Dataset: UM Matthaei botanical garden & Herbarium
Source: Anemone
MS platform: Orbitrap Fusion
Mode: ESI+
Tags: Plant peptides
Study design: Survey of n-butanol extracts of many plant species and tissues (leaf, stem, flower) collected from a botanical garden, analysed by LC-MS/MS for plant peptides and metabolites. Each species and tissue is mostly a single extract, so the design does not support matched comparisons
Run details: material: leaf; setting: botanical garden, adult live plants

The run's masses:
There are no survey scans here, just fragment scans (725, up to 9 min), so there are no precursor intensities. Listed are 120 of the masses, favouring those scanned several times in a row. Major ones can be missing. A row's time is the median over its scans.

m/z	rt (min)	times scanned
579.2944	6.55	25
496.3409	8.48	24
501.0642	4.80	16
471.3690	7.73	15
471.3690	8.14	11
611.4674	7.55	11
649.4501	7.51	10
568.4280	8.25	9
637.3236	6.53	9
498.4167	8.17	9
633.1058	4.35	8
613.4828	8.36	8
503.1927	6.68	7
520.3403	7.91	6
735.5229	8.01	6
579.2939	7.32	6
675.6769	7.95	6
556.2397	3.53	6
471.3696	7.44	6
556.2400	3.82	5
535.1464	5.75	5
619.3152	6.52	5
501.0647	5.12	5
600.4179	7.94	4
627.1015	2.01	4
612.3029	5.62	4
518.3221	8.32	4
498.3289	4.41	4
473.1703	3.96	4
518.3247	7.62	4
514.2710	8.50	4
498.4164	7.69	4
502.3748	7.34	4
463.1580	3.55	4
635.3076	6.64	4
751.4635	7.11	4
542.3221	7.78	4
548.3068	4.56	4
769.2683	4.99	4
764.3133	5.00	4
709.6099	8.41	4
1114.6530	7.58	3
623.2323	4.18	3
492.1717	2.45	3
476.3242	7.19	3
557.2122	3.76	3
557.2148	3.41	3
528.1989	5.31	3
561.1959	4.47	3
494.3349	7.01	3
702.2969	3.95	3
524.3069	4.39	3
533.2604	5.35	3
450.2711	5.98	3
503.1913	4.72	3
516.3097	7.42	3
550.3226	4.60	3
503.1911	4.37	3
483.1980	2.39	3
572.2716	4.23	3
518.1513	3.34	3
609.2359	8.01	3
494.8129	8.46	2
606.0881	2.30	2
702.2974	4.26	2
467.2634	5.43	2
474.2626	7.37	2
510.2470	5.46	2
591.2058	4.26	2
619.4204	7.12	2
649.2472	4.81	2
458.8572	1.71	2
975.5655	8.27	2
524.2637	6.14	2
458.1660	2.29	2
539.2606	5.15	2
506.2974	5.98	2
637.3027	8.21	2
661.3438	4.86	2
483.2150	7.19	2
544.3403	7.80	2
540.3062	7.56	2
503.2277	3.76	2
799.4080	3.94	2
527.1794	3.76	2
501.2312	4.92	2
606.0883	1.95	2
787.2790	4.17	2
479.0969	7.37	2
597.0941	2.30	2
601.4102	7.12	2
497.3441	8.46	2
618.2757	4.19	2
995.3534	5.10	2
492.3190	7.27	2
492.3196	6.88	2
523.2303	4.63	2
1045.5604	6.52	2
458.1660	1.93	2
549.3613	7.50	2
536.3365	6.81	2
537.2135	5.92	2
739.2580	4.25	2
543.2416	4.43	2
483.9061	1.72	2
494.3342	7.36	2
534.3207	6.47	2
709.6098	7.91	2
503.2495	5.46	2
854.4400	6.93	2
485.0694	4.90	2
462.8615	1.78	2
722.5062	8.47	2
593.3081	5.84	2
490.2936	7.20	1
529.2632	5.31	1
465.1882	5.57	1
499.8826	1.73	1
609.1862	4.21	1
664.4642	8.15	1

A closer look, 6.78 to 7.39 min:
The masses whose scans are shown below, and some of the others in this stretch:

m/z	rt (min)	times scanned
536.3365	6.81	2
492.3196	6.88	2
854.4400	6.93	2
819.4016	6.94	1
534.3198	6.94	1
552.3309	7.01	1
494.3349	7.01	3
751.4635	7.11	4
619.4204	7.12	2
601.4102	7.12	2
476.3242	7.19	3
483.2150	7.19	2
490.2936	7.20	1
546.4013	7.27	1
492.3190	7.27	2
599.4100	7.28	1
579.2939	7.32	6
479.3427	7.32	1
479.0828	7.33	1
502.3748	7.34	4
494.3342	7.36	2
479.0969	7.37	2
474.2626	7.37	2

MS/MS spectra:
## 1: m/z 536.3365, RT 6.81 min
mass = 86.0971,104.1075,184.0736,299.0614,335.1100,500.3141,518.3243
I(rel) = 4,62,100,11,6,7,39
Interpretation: Tentatively the lipid LPC 18:2;O (C26H50NO8P, [M+H]+).
Peak assignments:
  518.3243 C26H49NO7P+ loss of H2O
  500.3141 C26H47NO6P+ loss of 2 H2O
  184.0736 C5H15NO4P+
  104.1075 C5H14NO+
  86.0971 C5H12N+

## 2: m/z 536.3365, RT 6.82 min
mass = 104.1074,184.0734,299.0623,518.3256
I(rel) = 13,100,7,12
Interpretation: Tentatively the lipid LPC 18:2;O (C26H50NO8P, [M+H]+).
Peak assignments:
  518.3256 C26H49NO7P+ loss of H2O
  184.0734 C5H15NO4P+
  104.1074 C5H14NO+

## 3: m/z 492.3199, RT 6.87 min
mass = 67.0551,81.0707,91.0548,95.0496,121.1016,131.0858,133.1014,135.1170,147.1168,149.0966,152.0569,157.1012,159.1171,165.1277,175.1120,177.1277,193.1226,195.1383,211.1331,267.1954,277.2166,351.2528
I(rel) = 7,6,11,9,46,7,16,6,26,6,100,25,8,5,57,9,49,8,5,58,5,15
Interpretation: Small ions: 165.1277 C11H17O+, 159.1171 C12H15+, 157.1012 C12H13+, 149.0966 C10H13O+, 147.1168 C11H15+, 135.1170 C10H15+, 133.1014 C10H13+, 131.0858 C10H11+, 121.1016 C9H13+, 95.0496 C6H7O+, 91.0548 C7H7+. No formula scored well. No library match.

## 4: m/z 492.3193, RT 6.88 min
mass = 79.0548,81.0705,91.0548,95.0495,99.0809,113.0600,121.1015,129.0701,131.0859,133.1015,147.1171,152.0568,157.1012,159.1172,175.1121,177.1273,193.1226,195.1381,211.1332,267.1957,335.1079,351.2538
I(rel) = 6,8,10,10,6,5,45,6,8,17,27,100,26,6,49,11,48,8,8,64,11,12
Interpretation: Small ions: 159.1172 C12H15+, 157.1012 C12H13+, 147.1171 C11H15+, 133.1015 C10H13+, 131.0859 C10H11+, 129.0701 C10H9+, 121.1015 C9H13+, 113.0600 C6H9O2+, 99.0809 C6H11O+, 95.0495 C6H7O+, 91.0548 C7H7+, 81.0705 C6H9+, 79.0548 C6H7+. No formula scored well. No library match.

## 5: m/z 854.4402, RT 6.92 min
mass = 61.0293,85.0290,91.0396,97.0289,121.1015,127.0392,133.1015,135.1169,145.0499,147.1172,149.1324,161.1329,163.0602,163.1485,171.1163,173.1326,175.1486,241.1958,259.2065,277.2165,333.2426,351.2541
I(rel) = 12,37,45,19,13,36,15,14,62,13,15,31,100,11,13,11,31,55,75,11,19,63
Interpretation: Small ions: 173.1326 C13H17+, 163.1485 C12H19+, 161.1329 C12H17+, 149.1324 C11H17+, 147.1172 C11H15+, 145.0499 C6H9O4+, 135.1169 C10H15+, 133.1015 C10H13+, 127.0392 C6H7O3+, 121.1015 C9H13+, 97.0289 C5H5O2+, 91.0396 C3H7O3+, 85.0290 C4H5O2+. No formula scored well. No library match.

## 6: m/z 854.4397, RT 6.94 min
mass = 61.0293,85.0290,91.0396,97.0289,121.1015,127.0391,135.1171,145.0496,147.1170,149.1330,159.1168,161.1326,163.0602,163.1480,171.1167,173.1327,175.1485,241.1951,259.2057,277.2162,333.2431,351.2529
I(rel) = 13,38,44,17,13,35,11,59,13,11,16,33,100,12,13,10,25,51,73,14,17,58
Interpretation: Small ions: 173.1327 C13H17+, 171.1167 C13H15+, 163.1480 C12H19+, 163.0602 C6H11O5+, 161.1326 C12H17+, 159.1168 C12H15+, 149.1330 C11H17+, 147.1170 C11H15+, 145.0496 C6H9O4+, 135.1171 C10H15+, 127.0391 C6H7O3+, 121.1015 C9H13+, 97.0289 C5H5O2+, 91.0396 C3H7O3+, 85.0290 C4H5O2+. No formula scored well. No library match.

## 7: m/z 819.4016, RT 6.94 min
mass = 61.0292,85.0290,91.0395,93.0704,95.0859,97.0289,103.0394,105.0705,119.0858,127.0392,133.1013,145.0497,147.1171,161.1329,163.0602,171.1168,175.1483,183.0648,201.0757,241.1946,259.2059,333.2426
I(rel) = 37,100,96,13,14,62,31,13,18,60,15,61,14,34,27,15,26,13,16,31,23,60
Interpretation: Ion C39H63O18+, likely [M+H]+ of C39H62O18; structure open.
Peak assignments:
  333.2426 C21H33O3+
  259.2059 C18H27O+
  241.1946 C18H25+
  201.0757 C9H13O5+
  183.0648 C9H11O4+
  175.1483 C13H19+
  171.1168 C13H15+
  163.0602 C6H11O5+
  161.1329 C12H17+
  147.1171 C11H15+
  145.0497 C6H9O4+
  133.1013 C10H13+
  127.0392 C6H7O3+
  119.0858 C9H11+
  105.0705 C8H9+
  103.0394 C4H7O3+
  97.0289 C5H5O2+
  95.0859 C7H11+
  93.0704 C7H9+
  91.0395 C3H7O3+
  85.0290 C4H5O2+
  61.0292 C2H5O2+

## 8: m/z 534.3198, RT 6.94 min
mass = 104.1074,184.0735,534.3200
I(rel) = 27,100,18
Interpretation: Likely the lipid PC 18:2 (C26H48NO8P, [M+H]+).
Peak assignments:
  534.3200 C26H49NO8P+ (precursor)
  184.0735 C5H15NO4P+
  104.1074 C5H14NO+

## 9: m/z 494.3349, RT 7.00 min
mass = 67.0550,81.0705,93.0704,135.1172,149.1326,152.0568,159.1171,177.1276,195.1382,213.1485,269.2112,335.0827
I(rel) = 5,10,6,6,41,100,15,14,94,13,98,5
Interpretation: Small ions: 159.1171 C12H15+, 149.1326 C11H17+, 135.1172 C10H15+, 93.0704 C7H9+, 81.0705 C6H9+. No formula scored well. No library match.

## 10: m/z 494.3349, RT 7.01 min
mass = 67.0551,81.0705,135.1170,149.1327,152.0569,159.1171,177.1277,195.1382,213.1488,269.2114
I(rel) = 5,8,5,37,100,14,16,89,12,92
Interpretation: Small ions: 159.1171 C12H15+, 149.1327 C11H17+, 81.0705 C6H9+. No formula scored well. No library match.

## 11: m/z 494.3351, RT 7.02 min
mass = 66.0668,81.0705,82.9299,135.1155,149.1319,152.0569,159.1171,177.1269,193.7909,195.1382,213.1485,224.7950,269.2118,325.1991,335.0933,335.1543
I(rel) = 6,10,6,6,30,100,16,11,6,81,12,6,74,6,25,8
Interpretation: Small ions: 159.1171 C12H15+, 81.0705 C6H9+. No formula scored well. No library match.

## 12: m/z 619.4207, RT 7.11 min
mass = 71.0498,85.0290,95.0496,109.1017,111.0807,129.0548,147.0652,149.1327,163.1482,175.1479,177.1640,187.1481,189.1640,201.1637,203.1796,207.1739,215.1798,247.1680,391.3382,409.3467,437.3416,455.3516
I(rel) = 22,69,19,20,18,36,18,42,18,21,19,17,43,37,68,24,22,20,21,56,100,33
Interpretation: Tentatively CC1OC(OC2CCC3(C)C(CCC4(C)C3CC=C3C5CC(C)(C)CCC5(C(=O)O)CCC34C)C2(C)CO)C(O)C(O)C1O or a related isomer (C36H58O8, [M+H]+). Likely class: Prenol lipids.
Peak assignments:
  455.3516 C30H47O3+ loss of C6H12O5
  437.3416 C30H45O2+ loss of C6H14O6
  409.3467 C29H45O+
  215.1798 C16H23+
  207.1739 C14H23O+
  203.1796 C15H23+
  201.1637 C15H21+
  189.1640 C14H21+
  187.1481 C14H19+
  177.1640 C13H21+
  175.1479 C13H19+
  163.1482 C12H19+
  149.1327 C11H17+
  147.0652 C6H11O4+
  129.0548 C6H9O3+
  111.0807 C7H11O+
  109.1017 C8H13+
  95.0496 C6H7O+
  85.0290 C4H5O2+
  71.0498 C4H7O+
Ranked candidates for C36H58O8 [M+H]+:
  CC1OC(OC2CCC3(C)C(CCC4(C)C3CC=C3C5CC(C)(C)CCC5(C(=O)O)CCC34C)C2(C)CO)C(O)C(O)C1O 0.08
  CC1OC(OC(=O)C23CCC(C)(C)CC2C2=CCC4C5(C)CCC(O)C(C)(CO)C5CCC4(C)C2(C)CC3)C(O)C(O)C1O (in silico) 0.06
  CC(O)C(O)C(O)C(O)C1OCC2(C)C(CCC3(C)C2CCC2(C)C3CC=C3C4CC(C)(C)CCC4(C(=O)O)CCC32C)O1 0.05
  other 0.81

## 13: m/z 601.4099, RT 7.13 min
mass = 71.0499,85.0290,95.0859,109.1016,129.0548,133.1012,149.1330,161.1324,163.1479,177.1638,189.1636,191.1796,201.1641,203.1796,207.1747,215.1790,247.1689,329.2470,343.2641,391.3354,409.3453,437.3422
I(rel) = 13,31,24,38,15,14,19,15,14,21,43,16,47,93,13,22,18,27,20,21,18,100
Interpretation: Elutes with scan 12, and together they fit one molecule, C36H58O8, as [M+H]+ there and [M+H-H2O]+ here. That would make the ion C36H57O7+.
Peak assignments:
  437.3422 C30H45O2+ loss of C6H12O5
  391.3354 C29H43+
  343.2641 C23H35O2+
  329.2470 C22H33O2+
  247.1689 C16H23O2+
  215.1790 C16H23+
  207.1747 C14H23O+
  203.1796 C15H23+
  201.1641 C15H21+
  191.1796 C14H23+
  189.1636 C14H21+
  177.1638 C13H21+
  163.1479 C12H19+
  161.1324 C12H17+
  149.1330 C11H17+
  133.1012 C10H13+
  129.0548 C6H9O3+
  109.1016 C8H13+
  95.0859 C7H11+
  85.0290 C4H5O2+
  71.0499 C4H7O+
Ranked candidates for C36H58O8 [M+H-H2O]+:
  CC1OC(OC2CCC3(C)C(CCC4(C)C3CC=C3C5CC(C)(C)CCC5(C(=O)O)CCC34C)C2(C)CO)C(O)C(O)C1O 0.09
  CC1OC(OC(=O)C23CCC(C)(C)CC2C2=CCC4C5(C)CCC(O)C(C)(CO)C5CCC4(C)C2(C)CC3)C(O)C(O)C1O (in silico) 0.03
  other 0.88

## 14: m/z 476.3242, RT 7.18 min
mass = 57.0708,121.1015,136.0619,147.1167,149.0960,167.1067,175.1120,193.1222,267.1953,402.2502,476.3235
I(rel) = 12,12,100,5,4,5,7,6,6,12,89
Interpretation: Tentative composition C25H42N5O4+.
Peak assignments:
  476.3235 C25H42N5O4+ (precursor)
  402.2502 C21H32N5O3+ loss of C4H10O
  267.1953 C16H27O3+
  193.1222 C12H17O2+
  175.1120 C12H15O+
  167.1067 C10H15O2+
  149.0960 C10H13O+
  147.1167 C11H15+
  136.0619 C5H6N5+
  121.1015 C9H13+
  57.0708 C4H9+

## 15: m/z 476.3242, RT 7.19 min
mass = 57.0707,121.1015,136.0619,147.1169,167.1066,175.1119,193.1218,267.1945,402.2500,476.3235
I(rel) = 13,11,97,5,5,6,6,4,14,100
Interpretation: Tentative composition C25H42N5O4+.
Peak assignments:
  476.3235 C25H42N5O4+ (precursor)
  402.2500 C21H32N5O3+ loss of C4H10O
  193.1218 C12H17O2+
  175.1119 C12H15O+
  167.1066 C10H15O2+
  147.1169 C11H15+
  136.0619 C5H6N5+
  121.1015 C9H13+
  57.0707 C4H9+

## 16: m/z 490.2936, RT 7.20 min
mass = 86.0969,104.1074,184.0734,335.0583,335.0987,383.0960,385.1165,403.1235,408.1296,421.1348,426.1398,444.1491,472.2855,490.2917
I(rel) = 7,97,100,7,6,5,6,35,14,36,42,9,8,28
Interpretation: Lipid: LPC 16:3 (C24H44NO7P, [M+H]+).
Peak assignments:
  490.2917 C24H45NO7P+ (precursor)
  184.0734 C5H15NO4P+
  104.1074 C5H14NO+
  86.0969 C5H12N+

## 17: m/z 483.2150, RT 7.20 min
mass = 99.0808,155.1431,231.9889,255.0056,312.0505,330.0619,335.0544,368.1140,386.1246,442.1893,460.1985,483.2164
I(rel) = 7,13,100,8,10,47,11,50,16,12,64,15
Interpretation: Small ions: 155.1431 C10H19O+, 99.0808 C6H11O+. No formula scored well. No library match.

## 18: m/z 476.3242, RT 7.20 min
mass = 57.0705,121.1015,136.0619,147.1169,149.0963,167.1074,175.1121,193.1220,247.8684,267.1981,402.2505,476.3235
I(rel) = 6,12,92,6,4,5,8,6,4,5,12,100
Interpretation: Tentative composition C25H42N5O4+.
Peak assignments:
  476.3235 C25H42N5O4+ (precursor)
  402.2505 C21H32N5O3+ loss of C4H10O
  193.1220 C12H17O2+
  175.1121 C12H15O+
  167.1074 C10H15O2+
  149.0963 C10H13O+
  147.1169 C11H15+
  136.0619 C5H6N5+
  121.1015 C9H13+
  57.0705 C4H9+

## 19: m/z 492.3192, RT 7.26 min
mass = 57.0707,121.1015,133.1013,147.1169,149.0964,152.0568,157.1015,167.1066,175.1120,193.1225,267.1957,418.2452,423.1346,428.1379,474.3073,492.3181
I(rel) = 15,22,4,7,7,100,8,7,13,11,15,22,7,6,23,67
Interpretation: Ion C25H42N5O5+, likely [M+H]+ of C25H41N5O5; structure open.
Peak assignments:
  492.3181 C25H42N5O5+ (precursor)
  474.3073 C25H40N5O4+ loss of H2O
  418.2452 C21H32N5O4+ loss of C4H10O
  267.1957 C16H27O3+
  193.1225 C12H17O2+
  175.1120 C12H15O+
  167.1066 C10H15O2+
  157.1015 C12H13+
  152.0568 C5H6N5O+
  149.0964 C10H13O+
  147.1169 C11H15+
  133.1013 C10H13+
  121.1015 C9H13+
  57.0707 C4H9+

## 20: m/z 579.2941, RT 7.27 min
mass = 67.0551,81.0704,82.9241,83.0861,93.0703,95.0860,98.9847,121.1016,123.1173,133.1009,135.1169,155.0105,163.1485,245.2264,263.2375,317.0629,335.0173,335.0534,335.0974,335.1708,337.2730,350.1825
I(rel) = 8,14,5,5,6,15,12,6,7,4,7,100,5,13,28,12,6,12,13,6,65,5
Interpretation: Tentative composition C27H48O11P+. Likely class: Glycerophospholipids.
Peak assignments:
  335.1708 C15H27O8+
  335.0534 C12H16O9P+
  317.0629 C9H18O10P+
  263.2375 C18H31O+
  245.2264 C18H29+
  163.1485 C12H19+
  155.0105 C3H8O5P+
  135.1169 C10H15+
  133.1009 C10H13+
  123.1173 C9H15+
  121.1016 C9H13+
  98.9847 H4O4P+
  95.0860 C7H11+
  93.0703 C7H9+
  83.0861 C6H11+
  81.0704 C6H9+
  67.0551 C5H7+

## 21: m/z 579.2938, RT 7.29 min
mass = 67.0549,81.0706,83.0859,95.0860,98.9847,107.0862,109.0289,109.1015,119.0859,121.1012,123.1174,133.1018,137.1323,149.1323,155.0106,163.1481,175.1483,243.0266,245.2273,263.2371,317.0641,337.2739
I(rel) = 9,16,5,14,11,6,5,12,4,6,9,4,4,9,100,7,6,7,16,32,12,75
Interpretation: Tentative composition C27H48O11P+. Likely class: Glycerophospholipids.
Peak assignments:
  337.2739 C21H37O3+
  317.0641 C9H18O10P+
  263.2371 C18H31O+
  245.2273 C18H29+
  243.0266 C6H12O8P+
  175.1483 C13H19+
  163.1481 C12H19+
  155.0106 C3H8O5P+
  149.1323 C11H17+
  137.1323 C10H17+
  133.1018 C10H13+
  123.1174 C9H15+
  121.1012 C9H13+
  119.0859 C9H11+
  109.1015 C8H13+
  109.0289 C6H5O2+
  107.0862 C8H11+
  98.9847 H4O4P+
  95.0860 C7H11+
  83.0859 C6H11+
  81.0706 C6H9+
  67.0549 C5H7+

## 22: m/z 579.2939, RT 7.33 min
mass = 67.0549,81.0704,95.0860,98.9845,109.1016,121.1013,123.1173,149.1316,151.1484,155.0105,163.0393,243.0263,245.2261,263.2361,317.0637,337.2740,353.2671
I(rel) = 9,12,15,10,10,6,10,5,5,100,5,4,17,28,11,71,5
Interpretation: Tentative composition C27H48O11P+. Likely class: Glycerophospholipids.
Peak assignments:
  337.2740 C21H37O3+
  317.0637 C9H18O10P+
  245.2261 C18H29+
  243.0263 C6H12O8P+
  163.0393 C9H7O3+
  155.0105 C3H8O5P+
  151.1484 C11H19+
  123.1173 C9H15+
  121.1013 C9H13+
  109.1016 C8H13+
  98.9845 H4O4P+
  95.0860 C7H11+
  81.0704 C6H9+
  67.0549 C5H7+

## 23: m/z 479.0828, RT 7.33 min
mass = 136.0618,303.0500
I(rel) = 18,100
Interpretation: Quercetin-3-O-glucuronide, C21H18O13, [M+H]+, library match (level 2). SMILES O=C(O)C1OC(Oc2c(-c3ccc(O)c(O)c3)oc3cc(O)cc(O)c3c2=O)C(O)C(O)C1O Isomers are not excluded. Compound class: Flavonoids.
Peak assignments:
  303.0500 C15H11O7+ loss of C6H8O6

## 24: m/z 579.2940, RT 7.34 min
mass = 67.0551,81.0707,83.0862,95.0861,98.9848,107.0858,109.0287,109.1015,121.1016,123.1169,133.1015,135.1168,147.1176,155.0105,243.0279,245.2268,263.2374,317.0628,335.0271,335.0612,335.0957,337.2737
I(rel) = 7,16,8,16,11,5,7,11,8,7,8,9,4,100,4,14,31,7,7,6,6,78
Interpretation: Tentative composition C27H48O11P+. Likely class: Glycerophospholipids.
Peak assignments:
  337.2737 C21H37O3+
  317.0628 C9H18O10P+
  263.2374 C18H31O+
  245.2268 C18H29+
  243.0279 C6H12O8P+
  155.0105 C3H8O5P+
  147.1176 C11H15+
  135.1168 C10H15+
  133.1015 C10H13+
  123.1169 C9H15+
  121.1016 C9H13+
  109.1015 C8H13+
  109.0287 C6H5O2+
  107.0858 C8H11+
  98.9848 H4O4P+
  95.0861 C7H11+
  83.0862 C6H11+
  81.0707 C6H9+
  67.0551 C5H7+

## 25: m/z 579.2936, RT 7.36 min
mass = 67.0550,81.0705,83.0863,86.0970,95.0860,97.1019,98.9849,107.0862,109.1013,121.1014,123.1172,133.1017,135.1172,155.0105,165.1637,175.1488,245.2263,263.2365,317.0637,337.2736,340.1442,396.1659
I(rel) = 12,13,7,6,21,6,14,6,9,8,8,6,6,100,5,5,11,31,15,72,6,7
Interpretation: Tentative composition C27H48O11P+. Likely class: Glycerophospholipids.
Peak assignments:
  337.2736 C21H37O3+
  317.0637 C9H18O10P+
  263.2365 C18H31O+
  245.2263 C18H29+
  175.1488 C13H19+
  165.1637 C12H21+
  155.0105 C3H8O5P+
  135.1172 C10H15+
  133.1017 C10H13+
  123.1172 C9H15+
  121.1014 C9H13+
  109.1013 C8H13+
  107.0862 C8H11+
  98.9849 H4O4P+
  97.1019 C7H13+
  95.0860 C7H11+
  83.0863 C6H11+
  81.0705 C6H9+
  67.0550 C5H7+

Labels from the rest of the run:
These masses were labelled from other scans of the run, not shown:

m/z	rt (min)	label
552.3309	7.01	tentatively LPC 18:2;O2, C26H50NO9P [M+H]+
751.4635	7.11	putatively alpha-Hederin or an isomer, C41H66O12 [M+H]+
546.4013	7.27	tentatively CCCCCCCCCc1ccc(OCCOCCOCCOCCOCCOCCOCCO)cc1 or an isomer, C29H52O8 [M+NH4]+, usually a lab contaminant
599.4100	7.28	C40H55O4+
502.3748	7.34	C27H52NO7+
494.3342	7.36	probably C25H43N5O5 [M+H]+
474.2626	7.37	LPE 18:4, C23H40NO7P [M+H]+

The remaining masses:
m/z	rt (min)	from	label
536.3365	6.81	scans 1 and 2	tentatively LPC 18:2;O, C26H50NO8P [M+H]+
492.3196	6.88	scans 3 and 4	no label
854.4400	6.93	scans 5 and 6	no label
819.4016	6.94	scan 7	probably C39H62O18 [M+H]+
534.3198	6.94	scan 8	likely PC 18:2, C26H48NO8P [M+H]+
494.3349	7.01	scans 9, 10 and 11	no label
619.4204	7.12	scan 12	tentatively CC1OC(OC2CCC3(C)C(CCC4(C)C3CC=C3C5CC(C)(C)CCC5(C(=O)O)CCC34C)C2(C)CO)C(O)C(O)C1O or an isomer, C36H58O8 [M+H]+
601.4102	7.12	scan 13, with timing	probably [M+H-H2O]+ of the molecule that gives 619.4204 (C36H58O8)
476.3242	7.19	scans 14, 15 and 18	tentatively C25H42N5O4+
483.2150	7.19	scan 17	no label
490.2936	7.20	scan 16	LPC 16:3, C24H44NO7P [M+H]+
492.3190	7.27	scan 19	probably C25H41N5O5 [M+H]+
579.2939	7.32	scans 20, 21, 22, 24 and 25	tentatively C27H48O11P+
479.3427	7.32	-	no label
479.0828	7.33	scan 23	putatively Quercetin-3-O-glucuronide or an isomer, C21H18O13 [M+H]+
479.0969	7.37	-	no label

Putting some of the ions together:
- At 7.12 min, 2 masses probably come from one molecule, tentatively CC1OC(OC2CCC3(C)C(CCC4(C)C3CC=C3C5CC(C)(C)CCC5(C(=O)O)CCC34C)C2(C)CO)C(O)C(O)C1O or an isomer (C36H58O8): 619.4204 [M+H]+ and 601.4102 [M+H-H2O]+.